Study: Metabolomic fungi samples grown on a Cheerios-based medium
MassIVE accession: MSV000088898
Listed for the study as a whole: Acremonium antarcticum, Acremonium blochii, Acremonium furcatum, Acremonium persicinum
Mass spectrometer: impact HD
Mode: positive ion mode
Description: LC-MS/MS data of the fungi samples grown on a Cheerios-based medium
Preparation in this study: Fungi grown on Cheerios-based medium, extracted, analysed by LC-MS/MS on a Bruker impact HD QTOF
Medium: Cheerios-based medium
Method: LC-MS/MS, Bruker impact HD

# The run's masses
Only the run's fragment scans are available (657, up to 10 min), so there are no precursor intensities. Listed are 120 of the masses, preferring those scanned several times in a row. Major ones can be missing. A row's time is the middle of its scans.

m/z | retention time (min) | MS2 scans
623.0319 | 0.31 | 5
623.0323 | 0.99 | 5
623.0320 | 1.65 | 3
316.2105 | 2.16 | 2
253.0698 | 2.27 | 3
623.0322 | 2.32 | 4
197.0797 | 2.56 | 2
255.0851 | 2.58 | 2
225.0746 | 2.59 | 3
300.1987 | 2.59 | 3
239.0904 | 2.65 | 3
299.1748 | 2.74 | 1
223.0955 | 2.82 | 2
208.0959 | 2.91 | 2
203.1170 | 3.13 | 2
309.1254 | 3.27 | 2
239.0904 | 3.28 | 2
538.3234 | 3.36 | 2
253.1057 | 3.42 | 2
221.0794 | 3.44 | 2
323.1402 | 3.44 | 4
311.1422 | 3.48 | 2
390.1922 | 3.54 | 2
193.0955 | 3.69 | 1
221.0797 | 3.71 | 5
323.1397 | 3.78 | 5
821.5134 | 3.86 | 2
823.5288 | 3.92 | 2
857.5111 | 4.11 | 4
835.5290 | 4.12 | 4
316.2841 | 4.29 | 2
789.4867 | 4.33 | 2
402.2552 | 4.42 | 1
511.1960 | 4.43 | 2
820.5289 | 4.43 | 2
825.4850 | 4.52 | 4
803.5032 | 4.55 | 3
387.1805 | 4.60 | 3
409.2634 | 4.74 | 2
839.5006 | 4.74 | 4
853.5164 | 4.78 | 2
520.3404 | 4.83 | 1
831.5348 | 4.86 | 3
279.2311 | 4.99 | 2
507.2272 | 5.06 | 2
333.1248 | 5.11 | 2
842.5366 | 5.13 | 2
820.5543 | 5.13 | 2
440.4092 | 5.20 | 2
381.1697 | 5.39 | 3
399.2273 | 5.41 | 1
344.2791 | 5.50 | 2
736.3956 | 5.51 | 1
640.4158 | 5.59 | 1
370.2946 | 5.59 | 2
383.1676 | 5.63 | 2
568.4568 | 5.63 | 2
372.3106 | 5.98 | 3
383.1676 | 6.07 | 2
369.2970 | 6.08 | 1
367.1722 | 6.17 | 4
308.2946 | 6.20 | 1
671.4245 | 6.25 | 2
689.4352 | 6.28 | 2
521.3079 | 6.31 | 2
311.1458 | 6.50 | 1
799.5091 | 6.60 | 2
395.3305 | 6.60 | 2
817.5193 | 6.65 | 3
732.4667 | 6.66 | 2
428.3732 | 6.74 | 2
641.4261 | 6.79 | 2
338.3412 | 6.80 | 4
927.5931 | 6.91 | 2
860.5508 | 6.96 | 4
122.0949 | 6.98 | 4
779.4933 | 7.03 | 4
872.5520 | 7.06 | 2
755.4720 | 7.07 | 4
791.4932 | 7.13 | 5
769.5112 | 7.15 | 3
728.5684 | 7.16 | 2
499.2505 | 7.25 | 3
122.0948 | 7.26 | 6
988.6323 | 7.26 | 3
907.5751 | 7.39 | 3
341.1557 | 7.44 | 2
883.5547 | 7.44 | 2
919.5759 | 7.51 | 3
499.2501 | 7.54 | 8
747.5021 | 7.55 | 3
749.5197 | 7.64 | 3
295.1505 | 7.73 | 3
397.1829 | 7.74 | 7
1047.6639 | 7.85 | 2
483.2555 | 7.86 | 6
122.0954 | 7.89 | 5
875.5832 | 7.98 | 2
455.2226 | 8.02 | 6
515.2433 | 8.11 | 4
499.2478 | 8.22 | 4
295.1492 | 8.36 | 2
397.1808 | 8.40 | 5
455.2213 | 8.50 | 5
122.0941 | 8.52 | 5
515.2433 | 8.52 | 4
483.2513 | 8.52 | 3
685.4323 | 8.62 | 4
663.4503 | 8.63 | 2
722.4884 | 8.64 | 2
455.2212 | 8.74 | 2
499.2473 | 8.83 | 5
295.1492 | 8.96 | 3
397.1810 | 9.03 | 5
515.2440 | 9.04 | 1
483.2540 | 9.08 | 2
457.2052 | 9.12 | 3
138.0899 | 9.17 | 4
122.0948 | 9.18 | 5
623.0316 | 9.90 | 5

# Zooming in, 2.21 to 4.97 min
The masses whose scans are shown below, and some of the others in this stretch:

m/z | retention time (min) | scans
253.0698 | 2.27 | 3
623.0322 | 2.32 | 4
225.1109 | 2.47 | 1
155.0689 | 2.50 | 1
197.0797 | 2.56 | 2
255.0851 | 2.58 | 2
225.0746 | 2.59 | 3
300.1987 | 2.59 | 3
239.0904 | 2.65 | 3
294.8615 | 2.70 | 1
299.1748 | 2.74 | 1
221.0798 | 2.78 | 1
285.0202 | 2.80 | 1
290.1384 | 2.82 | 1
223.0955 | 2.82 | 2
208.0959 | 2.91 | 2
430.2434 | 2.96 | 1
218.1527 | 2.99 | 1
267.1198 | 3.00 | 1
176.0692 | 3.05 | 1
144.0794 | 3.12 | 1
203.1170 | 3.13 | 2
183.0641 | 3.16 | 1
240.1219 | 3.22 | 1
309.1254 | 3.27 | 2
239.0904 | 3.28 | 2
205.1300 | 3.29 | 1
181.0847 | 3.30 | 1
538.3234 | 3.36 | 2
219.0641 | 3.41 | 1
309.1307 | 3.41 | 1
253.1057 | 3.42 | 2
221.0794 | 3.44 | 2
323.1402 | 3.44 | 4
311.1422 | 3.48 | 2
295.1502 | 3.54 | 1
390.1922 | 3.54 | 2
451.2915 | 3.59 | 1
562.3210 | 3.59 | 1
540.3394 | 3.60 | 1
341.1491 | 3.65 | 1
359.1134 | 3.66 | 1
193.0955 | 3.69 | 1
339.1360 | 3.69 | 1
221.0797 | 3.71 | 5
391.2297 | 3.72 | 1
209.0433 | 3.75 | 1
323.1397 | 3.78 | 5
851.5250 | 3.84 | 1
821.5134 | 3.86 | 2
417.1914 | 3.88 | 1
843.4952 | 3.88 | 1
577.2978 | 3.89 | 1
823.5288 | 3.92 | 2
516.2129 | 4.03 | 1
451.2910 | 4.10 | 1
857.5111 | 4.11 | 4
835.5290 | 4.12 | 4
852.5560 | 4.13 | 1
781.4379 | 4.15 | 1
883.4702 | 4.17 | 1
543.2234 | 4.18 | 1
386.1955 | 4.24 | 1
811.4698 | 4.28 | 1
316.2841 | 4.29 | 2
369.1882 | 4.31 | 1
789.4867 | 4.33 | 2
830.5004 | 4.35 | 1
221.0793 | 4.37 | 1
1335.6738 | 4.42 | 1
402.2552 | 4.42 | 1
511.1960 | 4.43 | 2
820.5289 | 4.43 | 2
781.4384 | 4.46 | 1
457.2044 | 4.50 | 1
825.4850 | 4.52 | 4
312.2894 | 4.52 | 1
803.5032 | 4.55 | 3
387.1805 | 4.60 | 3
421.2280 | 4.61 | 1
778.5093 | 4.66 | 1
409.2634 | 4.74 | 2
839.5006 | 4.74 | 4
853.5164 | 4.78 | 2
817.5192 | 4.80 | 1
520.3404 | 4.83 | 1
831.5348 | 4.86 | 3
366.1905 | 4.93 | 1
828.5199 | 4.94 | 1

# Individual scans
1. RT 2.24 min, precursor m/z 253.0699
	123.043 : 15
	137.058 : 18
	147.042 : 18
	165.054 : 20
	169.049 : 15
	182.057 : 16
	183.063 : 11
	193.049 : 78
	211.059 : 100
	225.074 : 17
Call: C12H13O6+; most likely C12H12O6 as [M+H]+. No structure assigned.
Peak assignments:
137.058 C8H9O2+ (C4H4O4 lost)
147.042 C9H7O2+ (C3H6O4 lost)
165.054 C9H9O3+ (C3H4O3 lost)
169.049 C8H9O4+ (C4H4O2 lost)
183.063 C9H11O4+ (C3H2O2 lost)
193.049 C10H9O4+ (C2H4O2 lost)
211.059 C10H11O5+ (C2H2O lost)
225.074 C11H13O5+ (CO lost)

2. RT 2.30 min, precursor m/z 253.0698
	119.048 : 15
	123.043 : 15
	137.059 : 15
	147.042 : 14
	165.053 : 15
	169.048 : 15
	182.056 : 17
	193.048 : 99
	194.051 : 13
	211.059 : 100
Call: C12H13O6+; most likely C12H12O6 as [M+H]+. No structure assigned.
Peak assignments:
119.048 C8H7O+ (C4H6O5 lost)
137.059 C8H9O2+ (C4H4O4 lost)
147.042 C9H7O2+ (C3H6O4 lost)
165.053 C9H9O3+ (C3H4O3 lost)
169.048 C8H9O4+ (C4H4O2 lost)
193.048 C10H9O4+ (C2H4O2 lost)
211.059 C10H11O5+ (C2H2O lost)

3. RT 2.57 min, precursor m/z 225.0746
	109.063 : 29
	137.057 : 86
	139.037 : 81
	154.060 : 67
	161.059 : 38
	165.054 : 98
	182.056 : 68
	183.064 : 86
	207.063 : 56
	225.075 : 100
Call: C11H13O5+; most likely C11H12O5 as [M+H]+. No structure assigned.
Peak assignments:
109.063 C7H9O+ (C4H4O4 lost)
137.057 C8H9O2+ (C3H4O3 lost)
139.037 C7H7O3+ (C4H6O2 lost)
161.059 C10H9O2+ (CH2O2 + H2O lost)
165.054 C9H9O3+ (C2H4O2 lost)
183.064 C9H11O4+ (C2H2O lost)
207.063 C11H11O4+ (H2O lost)
225.075 precursor

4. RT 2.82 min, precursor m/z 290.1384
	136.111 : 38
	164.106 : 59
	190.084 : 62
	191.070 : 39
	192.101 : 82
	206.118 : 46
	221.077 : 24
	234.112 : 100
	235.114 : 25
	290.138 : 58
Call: Ion formula probably C16H20NO4+.
Peak assignments:
136.111 C9H14N+ (C7H6O4 lost)
164.106 C10H14NO+ (C6H6O3 lost)
190.084 C11H12NO2+ (C5H8O2 lost)
191.070 C11H11O3+ (C5H9NO lost)
192.101 C11H14NO2+ (C5H6O2 lost)
221.077 C12H13O4+ (C4H7N lost)
234.112 C13H16NO3+ (C3H4O lost)
290.138 precursor

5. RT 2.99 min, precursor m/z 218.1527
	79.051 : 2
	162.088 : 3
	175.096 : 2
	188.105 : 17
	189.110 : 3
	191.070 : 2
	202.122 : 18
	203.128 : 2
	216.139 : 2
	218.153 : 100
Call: C14H20NO+; most likely C14H19NO as [M+H]+. No structure assigned.
Peak assignments:
188.105 C12H14NO+ (C2H6 lost)
202.122 C13H16NO+ (CH4 lost)
218.153 precursor

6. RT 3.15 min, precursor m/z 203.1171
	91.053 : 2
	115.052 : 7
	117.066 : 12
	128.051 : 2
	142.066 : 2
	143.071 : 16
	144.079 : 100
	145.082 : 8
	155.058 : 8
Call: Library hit: N-Acetyltryptamine; C12H14N2O; [M+H]+; CC(=O)NCCc1c[nH]c2ccccc12. Regioisomers cannot be ruled out by MS2.
Peak assignments:
91.053 C7H7+ (C5H8N2O lost)
115.052 C9H7+ (C3H8N2O lost)
144.079 C10H10N+ (C2H5NO lost)
155.058 C10H7N2+

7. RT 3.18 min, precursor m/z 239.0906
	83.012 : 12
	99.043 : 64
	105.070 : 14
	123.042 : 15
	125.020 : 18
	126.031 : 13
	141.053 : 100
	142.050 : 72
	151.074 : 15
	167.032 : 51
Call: Ion formula C12H15O5+; adduct and structure open.
Peak assignments:
83.012 C4H3O2+ (C8H12O3 lost)
99.043 C5H7O2+ (C7H8O3 lost)
105.070 C8H9+ (C4H6O5 lost)
141.053 C7H9O3+ (C5H6O2 lost)
151.074 C9H11O2+ (C3H4O3 lost)
167.032 C8H7O4+ (C4H8O lost)

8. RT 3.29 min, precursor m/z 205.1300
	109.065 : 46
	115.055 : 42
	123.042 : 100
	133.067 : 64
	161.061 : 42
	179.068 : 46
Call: Ion formula probably C10H18N2NaO+. Another ion of the same compound would help confirm this. Some main peaks are unassigned, so the spectrum may be mixed.

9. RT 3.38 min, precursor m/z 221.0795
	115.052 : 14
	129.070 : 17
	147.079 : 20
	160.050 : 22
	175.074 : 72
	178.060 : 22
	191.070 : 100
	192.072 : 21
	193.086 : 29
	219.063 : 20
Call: Ion formula probably C12H13O4+.
Peak assignments:
115.052 C9H7+ (C3H6O4 lost)
129.070 C10H9+ (C2H4O4 lost)
147.079 C10H11O+ (C2H2O3 lost)
175.074 C11H11O2+ (CH2O2 lost)
191.070 C11H11O3+ (CH2O lost)

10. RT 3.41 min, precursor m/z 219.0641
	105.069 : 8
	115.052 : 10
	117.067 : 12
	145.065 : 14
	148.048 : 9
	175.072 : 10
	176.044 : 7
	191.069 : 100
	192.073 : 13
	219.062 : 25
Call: Ion formula C12H11O4+; adduct and structure open. A better scan would help confirm this.
Peak assignments:
105.069 C8H9+ (C4H2O4 lost)
191.069 C11H11O3+ (CO lost)
219.062 precursor

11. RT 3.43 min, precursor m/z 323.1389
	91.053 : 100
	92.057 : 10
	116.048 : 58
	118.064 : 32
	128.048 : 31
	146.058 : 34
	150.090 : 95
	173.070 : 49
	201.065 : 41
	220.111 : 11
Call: C19H19N2O3+; most likely C19H18N2O3 as [M+H]+. No structure assigned.
Candidates for C19H18N2O3 [M+H]+, with the chance of each:
COC1(Cc2ccccc2)NC(=O)C(=Cc2ccccc2)NC1=O (in silico) 0.13
other 0.87
Peak assignments:
91.053 C7H7+
116.048 C8H6N+
118.064 C8H8N+
128.048 C9H6N+ (C10H13NO3 lost)
146.058 C9H8NO+ (C10H11NO2 lost)
150.090 C9H12NO+ (C10H7NO2 lost)
173.070 C10H9N2O+ (C9H10O2 lost)
201.065 C11H9N2O2+ (C8H10O lost)
220.111 C16H14N+ (C3H5NO3 lost)

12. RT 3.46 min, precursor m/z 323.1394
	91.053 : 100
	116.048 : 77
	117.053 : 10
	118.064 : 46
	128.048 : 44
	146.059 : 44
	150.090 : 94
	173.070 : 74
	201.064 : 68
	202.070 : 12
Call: C19H19N2O3+; most likely C19H18N2O3 as [M+H]+. No structure assigned.
Candidates for C19H18N2O3 [M+H]+, with the chance of each:
COC1(Cc2ccccc2)NC(=O)C(=Cc2ccccc2)NC1=O (in silico) 0.13
other 0.87
Peak assignments:
91.053 C7H7+
116.048 C8H6N+
118.064 C8H8N+
128.048 C9H6N+ (C10H13NO3 lost)
146.059 C9H8NO+ (C10H11NO2 lost)
150.090 C9H12NO+ (C10H7NO2 lost)
173.070 C10H9N2O+ (C9H10O2 lost)
201.064 C11H9N2O2+ (C8H10O lost)

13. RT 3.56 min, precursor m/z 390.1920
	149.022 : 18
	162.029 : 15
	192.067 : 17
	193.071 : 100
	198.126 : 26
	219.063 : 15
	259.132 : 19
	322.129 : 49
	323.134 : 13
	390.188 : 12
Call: Tentative: Roquefortine C (C22H23N5O2, [M+H]+), C=CC(C)(C)C12CC3C(O)=NC(=Cc4cnc[nH]4)C(=O)N3C1Nc1ccccc12, or a close isomer. Compound class: Organoheterocyclic compounds / Indoles and derivatives.
Peak assignments:
162.029 C7H4N3O2+
193.071 C8H9N4O2+ (C14H15N lost)
198.126 C14H16N+ (C8H8N4O2 lost)
390.188 precursor

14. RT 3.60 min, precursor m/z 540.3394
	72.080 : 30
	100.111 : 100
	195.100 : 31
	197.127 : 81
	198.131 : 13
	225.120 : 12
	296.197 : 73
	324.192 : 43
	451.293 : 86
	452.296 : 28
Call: Fragments with one fitting formula: 100.111 C6H14N+, 72.080 C4H10N+.

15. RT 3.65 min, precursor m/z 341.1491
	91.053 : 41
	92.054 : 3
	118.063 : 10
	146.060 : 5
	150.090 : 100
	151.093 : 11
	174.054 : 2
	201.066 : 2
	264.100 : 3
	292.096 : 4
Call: C19H21N2O4+; most likely C19H20N2O4 as [M+H]+. No structure assigned.
Peak assignments:
91.053 C7H7+
118.063 C8H8N+
146.060 C9H8NO+ (C10H13NO3 lost)
150.090 C9H12NO+ (C10H9NO3 lost)

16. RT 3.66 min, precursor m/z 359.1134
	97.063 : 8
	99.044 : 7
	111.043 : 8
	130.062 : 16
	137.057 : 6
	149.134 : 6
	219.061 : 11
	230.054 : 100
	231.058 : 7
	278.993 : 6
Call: [M+H]+ of C20H14N4O3, probably oxoglyantrypine, O=C1NC(=O)C(Cc2c[nH]c3ccccc23)n2c1nc1ccccc1c2=O.
Candidates for C20H14N4O3 [M+H]+, with the chance of each:
oxoglyantrypine, O=C1NC(=O)C(Cc2c[nH]c3ccccc23)n2c1nc1ccccc1c2=O 0.85
other 0.15
Peak assignments:
99.044 C5H7O2+
111.043 C6H7O2+
230.054 C11H8N3O3+ (C9H7N lost)

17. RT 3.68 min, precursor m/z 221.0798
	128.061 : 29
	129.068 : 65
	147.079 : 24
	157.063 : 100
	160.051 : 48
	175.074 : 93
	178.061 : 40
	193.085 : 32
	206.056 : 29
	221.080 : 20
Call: C12H13O4+; most likely C12H12O4 as [M+H]+. No structure assigned.
Peak assignments:
129.068 C10H9+ (C2H4O4 lost)
147.079 C10H11O+ (C2H2O3 lost)
157.063 C11H9O+ (CH2O2 + H2O lost)
175.074 C11H11O2+ (CH2O2 lost)
193.085 C11H13O3+ (CO lost)
221.080 precursor

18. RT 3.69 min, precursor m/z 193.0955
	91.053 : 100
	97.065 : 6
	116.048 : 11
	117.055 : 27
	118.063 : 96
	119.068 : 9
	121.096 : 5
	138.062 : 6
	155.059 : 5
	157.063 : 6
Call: Tentative formulas, best first: C10H13N2O2+, score 0.64. If right, neutral C10H12N2O2, [M+H]+. If C10H13N2O2+: assigned ions: 118.063 C8H8N+, 116.048 C8H6N+, 91.053 C7H7+. Mass differences fit C2H5NO2 to 118.063.

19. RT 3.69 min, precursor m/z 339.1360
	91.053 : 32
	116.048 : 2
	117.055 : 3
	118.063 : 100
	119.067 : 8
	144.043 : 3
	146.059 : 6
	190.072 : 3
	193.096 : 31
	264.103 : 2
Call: C19H19N2O4+; most likely C19H18N2O4 as [M+H]+. No structure assigned.
Candidates for C19H18N2O4 [M+H]+, with the chance of each:
CON1C(=O)C(=Cc2ccccc2)NC(=O)C1(O)Cc1ccccc1 (in silico) 0.12
other 0.88
Peak assignments:
91.053 C7H7+
118.063 C8H8N+
146.059 C9H8NO+ (C10H11NO3 lost)
193.096 C10H13N2O2+ (C9H6O2 lost)

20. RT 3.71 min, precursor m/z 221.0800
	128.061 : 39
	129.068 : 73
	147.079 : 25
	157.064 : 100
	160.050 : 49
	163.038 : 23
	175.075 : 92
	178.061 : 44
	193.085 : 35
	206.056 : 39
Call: C12H13O4+; most likely C12H12O4 as [M+H]+. No structure assigned.
Peak assignments:
129.068 C10H9+ (C2H4O4 lost)
147.079 C10H11O+ (C2H2O3 lost)
157.064 C11H9O+ (CH2O2 + H2O lost)
163.038 C9H7O3+ (C3H6O lost)
175.075 C11H11O2+ (CH2O2 lost)
193.085 C11H13O3+ (CO lost)

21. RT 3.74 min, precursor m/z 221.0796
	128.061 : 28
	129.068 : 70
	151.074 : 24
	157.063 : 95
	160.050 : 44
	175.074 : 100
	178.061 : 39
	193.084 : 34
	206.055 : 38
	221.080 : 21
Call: C12H13O4+; most likely C12H12O4 as [M+H]+. No structure assigned.
Peak assignments:
129.068 C10H9+ (C2H4O4 lost)
151.074 C9H11O2+ (C3H2O2 lost)
157.063 C11H9O+ (CH2O2 + H2O lost)
175.074 C11H11O2+ (CH2O2 lost)
193.084 C11H13O3+ (CO lost)
221.080 precursor

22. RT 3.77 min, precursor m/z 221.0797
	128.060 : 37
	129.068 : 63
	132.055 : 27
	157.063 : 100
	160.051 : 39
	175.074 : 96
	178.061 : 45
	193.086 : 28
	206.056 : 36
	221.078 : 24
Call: C12H13O4+; most likely C12H12O4 as [M+H]+. No structure assigned.
Peak assignments:
129.068 C10H9+ (C2H4O4 lost)
157.063 C11H9O+ (CH2O2 + H2O lost)
175.074 C11H11O2+ (CH2O2 lost)
193.086 C11H13O3+ (CO lost)
221.078 precursor

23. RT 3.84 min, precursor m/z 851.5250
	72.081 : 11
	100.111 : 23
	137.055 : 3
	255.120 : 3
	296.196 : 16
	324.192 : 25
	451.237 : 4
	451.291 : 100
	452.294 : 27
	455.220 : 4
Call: Fragments with one fitting formula: 100.111 C6H14N+, 72.081 C4H10N+.

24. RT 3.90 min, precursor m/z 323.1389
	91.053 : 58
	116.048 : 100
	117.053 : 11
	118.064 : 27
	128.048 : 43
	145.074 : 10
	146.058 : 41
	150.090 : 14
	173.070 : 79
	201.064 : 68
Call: C19H19N2O3+; most likely C19H18N2O3 as [M+H]+. No structure assigned.
Candidates for C19H18N2O3 [M+H]+, with the chance of each:
COC1(Cc2ccccc2)NC(=O)C(=Cc2ccccc2)NC1=O (in silico) 0.13
other 0.87
Peak assignments:
91.053 C7H7+
116.048 C8H6N+
118.064 C8H8N+
128.048 C9H6N+ (C10H13NO3 lost)
145.074 C9H9N2+ (C10H10O3 lost)
146.058 C9H8NO+ (C10H11NO2 lost)
150.090 C9H12NO+ (C10H7NO2 lost)
173.070 C10H9N2O+ (C9H10O2 lost)
201.064 C11H9N2O2+ (C8H10O lost)

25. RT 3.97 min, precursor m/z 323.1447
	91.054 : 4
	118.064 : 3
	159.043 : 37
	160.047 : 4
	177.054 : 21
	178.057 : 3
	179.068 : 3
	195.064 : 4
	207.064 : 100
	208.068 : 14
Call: Ion formula probably C17H23O6+.
Candidates for C17H22O6 [M+H]+, with the chance of each:
Mycophendic acid, COc1c(C)c2c(c(O)c1CCC(C)CCC(=O)O)C(=O)OC2 0.06
COc1c(C)c2c(c(O)c1CCCCCCC(=O)O)C(=O)OC2 0.04
COc1c(C)c2c(c(O)c1CC=C(C)CCC(O)O)C(=O)OC2 0.03
other 0.87
Peak assignments:
91.054 C7H7+
159.043 C10H7O2+ (C7H16O4 lost)
177.054 C10H9O3+ (C7H14O3 lost)
195.064 C10H11O4+ (C7H12O2 lost)
207.064 C11H11O4+ (C6H12O2 lost)

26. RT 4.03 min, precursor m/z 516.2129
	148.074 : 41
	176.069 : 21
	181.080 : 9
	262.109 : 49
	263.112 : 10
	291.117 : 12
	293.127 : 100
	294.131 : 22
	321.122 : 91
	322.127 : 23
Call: Ion formula probably C29H30N3O6+.
Peak assignments:
148.074 C9H10NO+
176.069 C10H10NO2+
181.080 C5H13N2O5+
291.117 C23H15+

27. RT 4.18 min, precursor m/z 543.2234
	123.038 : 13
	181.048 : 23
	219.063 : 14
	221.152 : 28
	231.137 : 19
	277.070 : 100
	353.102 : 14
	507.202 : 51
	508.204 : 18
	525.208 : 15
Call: Tentative formulas, best first: C33H32N2NaO4+, score 0.49. Mass differences fit H2O to 525.208, 2 H2O to 507.202.

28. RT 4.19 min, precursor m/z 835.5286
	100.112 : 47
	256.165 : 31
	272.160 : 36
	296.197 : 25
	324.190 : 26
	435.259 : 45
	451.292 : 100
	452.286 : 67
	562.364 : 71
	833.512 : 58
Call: Fragments with one fitting formula: 100.112 C6H14N+.

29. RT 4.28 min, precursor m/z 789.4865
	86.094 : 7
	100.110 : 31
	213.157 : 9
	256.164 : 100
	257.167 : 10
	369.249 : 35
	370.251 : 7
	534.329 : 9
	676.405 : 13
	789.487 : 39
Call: Fragments with one fitting formula: 100.110 C6H14N+, 86.094 C5H12N+.

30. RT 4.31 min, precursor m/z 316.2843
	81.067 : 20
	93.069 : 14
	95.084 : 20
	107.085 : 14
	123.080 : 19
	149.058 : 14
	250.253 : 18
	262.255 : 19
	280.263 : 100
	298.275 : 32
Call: Ion formula probably C18H38NO3+.
Peak assignments:
93.069 C7H9+
95.084 C7H11+
107.085 C8H11+
123.080 C8H11O+
250.253 C17H32N+
280.263 C18H34NO+ (2 H2O lost)

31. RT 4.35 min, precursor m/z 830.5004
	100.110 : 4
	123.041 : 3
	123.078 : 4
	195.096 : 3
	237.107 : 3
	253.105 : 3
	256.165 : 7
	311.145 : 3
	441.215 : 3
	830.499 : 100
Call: Ion formula probably C46H72NO12+. Another ion of the same compound would help confirm this.
Peak assignments:
100.110 C6H14N+
253.105 C13H17O5+
311.145 C16H23O6+
441.215 C33H29O+
830.499 precursor

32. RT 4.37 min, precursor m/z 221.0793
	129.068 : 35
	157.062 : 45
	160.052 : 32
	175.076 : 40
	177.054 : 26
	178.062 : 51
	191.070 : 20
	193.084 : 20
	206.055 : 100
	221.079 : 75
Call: C12H13O4+; most likely C12H12O4 as [M+H]+. No structure assigned.
Peak assignments:
129.068 C10H9+ (C2H4O4 lost)
157.062 C11H9O+ (CH2O2 + H2O lost)
177.054 C10H9O3+ (C2H4O lost)
193.084 C11H13O3+ (CO lost)
221.079 precursor

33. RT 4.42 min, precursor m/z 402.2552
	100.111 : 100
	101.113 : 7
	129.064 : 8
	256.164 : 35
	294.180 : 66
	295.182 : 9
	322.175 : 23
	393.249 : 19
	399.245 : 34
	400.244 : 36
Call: Fragments with one fitting formula: 100.111 C6H14N+.

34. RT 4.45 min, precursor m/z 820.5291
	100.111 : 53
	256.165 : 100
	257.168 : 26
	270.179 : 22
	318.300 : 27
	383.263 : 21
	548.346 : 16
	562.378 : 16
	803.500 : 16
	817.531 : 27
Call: Mass differences fit NH3 to 803.500. Fragments with one fitting formula: 100.111 C6H14N+.

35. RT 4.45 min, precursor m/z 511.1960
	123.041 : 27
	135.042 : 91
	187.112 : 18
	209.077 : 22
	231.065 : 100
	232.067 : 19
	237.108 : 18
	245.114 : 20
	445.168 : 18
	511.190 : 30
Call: C28H31O9+; most likely C28H30O9 as [M+H]+. No structure assigned. A better scan would help confirm this.
Candidates for C28H30O9 [M+H]+, with the chance of each:
Terreulactone A, COc1ccc(-c2cc3c(c(=O)o2)CC2(O)C(C)(CCC45OC(=O)C(OC)(C(=O)C24C)C5(C)C)O3)cc1 0.31
Millmerranone E, COc1ccc(-c2cc3c(c(=O)o2)CC2(O)C(C)(CCC4(O)C(C)(C)C5=C(OCO5)C(=O)C24C)O3)cc1 0.21
other 0.48
Peak assignments:
135.042 C8H7O2+
231.065 C13H11O4+
245.114 C15H17O3+
511.190 precursor

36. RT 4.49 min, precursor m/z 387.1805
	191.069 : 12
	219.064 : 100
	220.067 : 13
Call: C22H27O6+; most likely C22H26O6 as [M+H]+. No structure assigned. A better scan would help confirm this.
Candidates for C22H26O6 [M+H]+, with the chance of each:
Cc1cc(O)c2c(c1)C=CCC1OC(C)(C)OC1C(=O)C=CCC(C)OC2=O 0.08
Penibenzone B, COc1c(C(CC(C)C)OC)ccc(O)c1C(=O)c1c(O)cc(C)cc1C=O 0.08
other 0.84
Peak assignments:
191.069 C11H11O3+ (C11H16O3 lost)
219.064 C12H11O4+ (C10H16O2 lost)

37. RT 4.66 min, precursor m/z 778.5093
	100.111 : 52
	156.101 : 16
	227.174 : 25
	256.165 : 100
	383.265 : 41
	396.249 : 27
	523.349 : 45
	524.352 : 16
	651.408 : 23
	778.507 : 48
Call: Fragments with one fitting formula: 156.101 C8H14NO2+, 100.111 C6H14N+.

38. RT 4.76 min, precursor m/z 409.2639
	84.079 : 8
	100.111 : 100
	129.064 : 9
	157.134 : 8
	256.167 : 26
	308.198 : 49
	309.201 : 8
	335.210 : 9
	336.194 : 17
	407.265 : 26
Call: Fragments with one fitting formula: 100.111 C6H14N+, 84.079 C5H10N+.

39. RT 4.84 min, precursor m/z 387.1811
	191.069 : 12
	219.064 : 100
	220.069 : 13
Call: Tentative formulas, best first: C20H24FN4O3+, score 0.12.

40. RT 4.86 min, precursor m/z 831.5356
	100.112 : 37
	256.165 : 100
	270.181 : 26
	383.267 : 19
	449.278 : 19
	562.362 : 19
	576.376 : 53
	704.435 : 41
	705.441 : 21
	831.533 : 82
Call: Fragments with one fitting formula: 100.112 C6H14N+.

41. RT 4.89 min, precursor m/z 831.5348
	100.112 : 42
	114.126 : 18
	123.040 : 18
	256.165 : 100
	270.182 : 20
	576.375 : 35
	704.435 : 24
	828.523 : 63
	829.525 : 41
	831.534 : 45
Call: Fragments with one fitting formula: 114.126 C7H16N+, 100.112 C6H14N+.

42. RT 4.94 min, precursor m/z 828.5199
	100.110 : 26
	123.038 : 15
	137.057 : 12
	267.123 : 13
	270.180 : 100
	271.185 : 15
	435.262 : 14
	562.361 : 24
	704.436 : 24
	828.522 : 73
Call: Fragments with one fitting formula: 100.110 C6H14N+.

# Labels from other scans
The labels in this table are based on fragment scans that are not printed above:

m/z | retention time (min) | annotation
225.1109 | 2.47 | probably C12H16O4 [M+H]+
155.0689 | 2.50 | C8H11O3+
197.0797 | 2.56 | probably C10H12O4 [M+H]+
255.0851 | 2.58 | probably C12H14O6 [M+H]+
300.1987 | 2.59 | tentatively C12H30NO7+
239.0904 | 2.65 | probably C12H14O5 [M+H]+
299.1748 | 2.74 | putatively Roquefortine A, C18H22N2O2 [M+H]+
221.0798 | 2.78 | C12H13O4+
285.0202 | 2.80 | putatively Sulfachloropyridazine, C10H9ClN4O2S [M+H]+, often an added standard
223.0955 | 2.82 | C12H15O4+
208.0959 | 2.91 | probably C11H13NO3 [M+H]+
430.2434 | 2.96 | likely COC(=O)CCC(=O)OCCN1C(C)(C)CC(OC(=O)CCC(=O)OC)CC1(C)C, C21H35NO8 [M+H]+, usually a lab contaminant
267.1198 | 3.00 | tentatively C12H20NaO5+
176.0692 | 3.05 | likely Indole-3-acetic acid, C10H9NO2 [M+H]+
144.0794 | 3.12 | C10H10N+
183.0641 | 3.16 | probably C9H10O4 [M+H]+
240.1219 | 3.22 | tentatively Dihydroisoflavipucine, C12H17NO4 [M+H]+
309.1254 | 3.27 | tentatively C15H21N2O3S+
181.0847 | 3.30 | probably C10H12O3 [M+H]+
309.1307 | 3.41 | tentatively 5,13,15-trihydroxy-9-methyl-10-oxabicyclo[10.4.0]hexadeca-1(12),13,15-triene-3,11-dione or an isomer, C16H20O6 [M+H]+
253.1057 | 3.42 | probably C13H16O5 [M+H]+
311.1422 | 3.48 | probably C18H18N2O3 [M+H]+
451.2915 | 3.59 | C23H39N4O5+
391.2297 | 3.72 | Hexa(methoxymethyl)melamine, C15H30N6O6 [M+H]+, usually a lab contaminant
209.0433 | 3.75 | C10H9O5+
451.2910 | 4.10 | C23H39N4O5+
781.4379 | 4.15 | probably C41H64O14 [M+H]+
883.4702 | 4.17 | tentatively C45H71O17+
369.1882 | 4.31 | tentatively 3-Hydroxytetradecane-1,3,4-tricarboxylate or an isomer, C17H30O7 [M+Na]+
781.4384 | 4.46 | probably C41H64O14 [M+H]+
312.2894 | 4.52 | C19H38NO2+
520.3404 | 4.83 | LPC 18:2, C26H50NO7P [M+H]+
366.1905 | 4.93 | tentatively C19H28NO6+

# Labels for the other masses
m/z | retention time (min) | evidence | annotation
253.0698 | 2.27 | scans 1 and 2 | probably C12H12O6 [M+H]+
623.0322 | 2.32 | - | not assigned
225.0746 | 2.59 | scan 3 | probably C11H12O5 [M+H]+
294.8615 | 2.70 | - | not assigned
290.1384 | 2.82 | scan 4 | tentatively C16H20NO4+
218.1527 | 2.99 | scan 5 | probably C14H19NO [M+H]+
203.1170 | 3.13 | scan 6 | putatively N-Acetyltryptamine, C12H14N2O [M+H]+
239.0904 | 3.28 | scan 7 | C12H15O5+
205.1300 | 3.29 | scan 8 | tentatively C10H18N2NaO+ (the spectrum may be mixed)
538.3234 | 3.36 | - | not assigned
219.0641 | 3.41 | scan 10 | probably C12H11O4+
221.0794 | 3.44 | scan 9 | tentatively C12H13O4+
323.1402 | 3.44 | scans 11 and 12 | probably C19H18N2O3 [M+H]+
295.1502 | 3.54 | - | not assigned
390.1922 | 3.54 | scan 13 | tentatively Roquefortine C or an isomer, C22H23N5O2 [M+H]+
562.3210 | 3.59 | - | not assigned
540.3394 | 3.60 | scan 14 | not assigned
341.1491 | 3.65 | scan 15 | probably C19H20N2O4 [M+H]+
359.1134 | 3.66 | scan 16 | likely oxoglyantrypine, C20H14N4O3 [M+H]+
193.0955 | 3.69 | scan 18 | not assigned
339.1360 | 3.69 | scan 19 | probably C19H18N2O4 [M+H]+
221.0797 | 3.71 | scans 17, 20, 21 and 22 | probably C12H12O4 [M+H]+
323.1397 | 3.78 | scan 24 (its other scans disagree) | probably C19H18N2O3 [M+H]+
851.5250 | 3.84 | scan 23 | not assigned
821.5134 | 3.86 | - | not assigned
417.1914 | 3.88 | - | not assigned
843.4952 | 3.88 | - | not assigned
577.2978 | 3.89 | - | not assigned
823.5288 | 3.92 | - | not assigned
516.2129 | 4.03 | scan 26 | tentatively C29H30N3O6+
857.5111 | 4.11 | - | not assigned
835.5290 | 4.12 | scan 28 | not assigned
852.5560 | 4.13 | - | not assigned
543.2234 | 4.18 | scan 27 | not assigned
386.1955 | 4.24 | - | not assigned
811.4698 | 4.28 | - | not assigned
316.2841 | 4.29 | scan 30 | tentatively C18H38NO3+
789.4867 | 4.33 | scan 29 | not assigned
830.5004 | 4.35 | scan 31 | tentatively C46H72NO12+
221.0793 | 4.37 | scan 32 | probably C12H12O4 [M+H]+
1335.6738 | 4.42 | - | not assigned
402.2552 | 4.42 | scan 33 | not assigned
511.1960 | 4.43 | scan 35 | probably C28H30O9 [M+H]+
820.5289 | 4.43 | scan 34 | not assigned
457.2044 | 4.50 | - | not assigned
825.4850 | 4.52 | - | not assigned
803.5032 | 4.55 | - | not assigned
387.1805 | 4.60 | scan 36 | probably C22H26O6 [M+H]+
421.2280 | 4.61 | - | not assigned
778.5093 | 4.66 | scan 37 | not assigned
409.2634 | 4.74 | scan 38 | not assigned
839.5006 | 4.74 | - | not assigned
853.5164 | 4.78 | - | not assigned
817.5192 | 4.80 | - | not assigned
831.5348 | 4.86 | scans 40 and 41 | not assigned
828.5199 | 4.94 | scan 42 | not assigned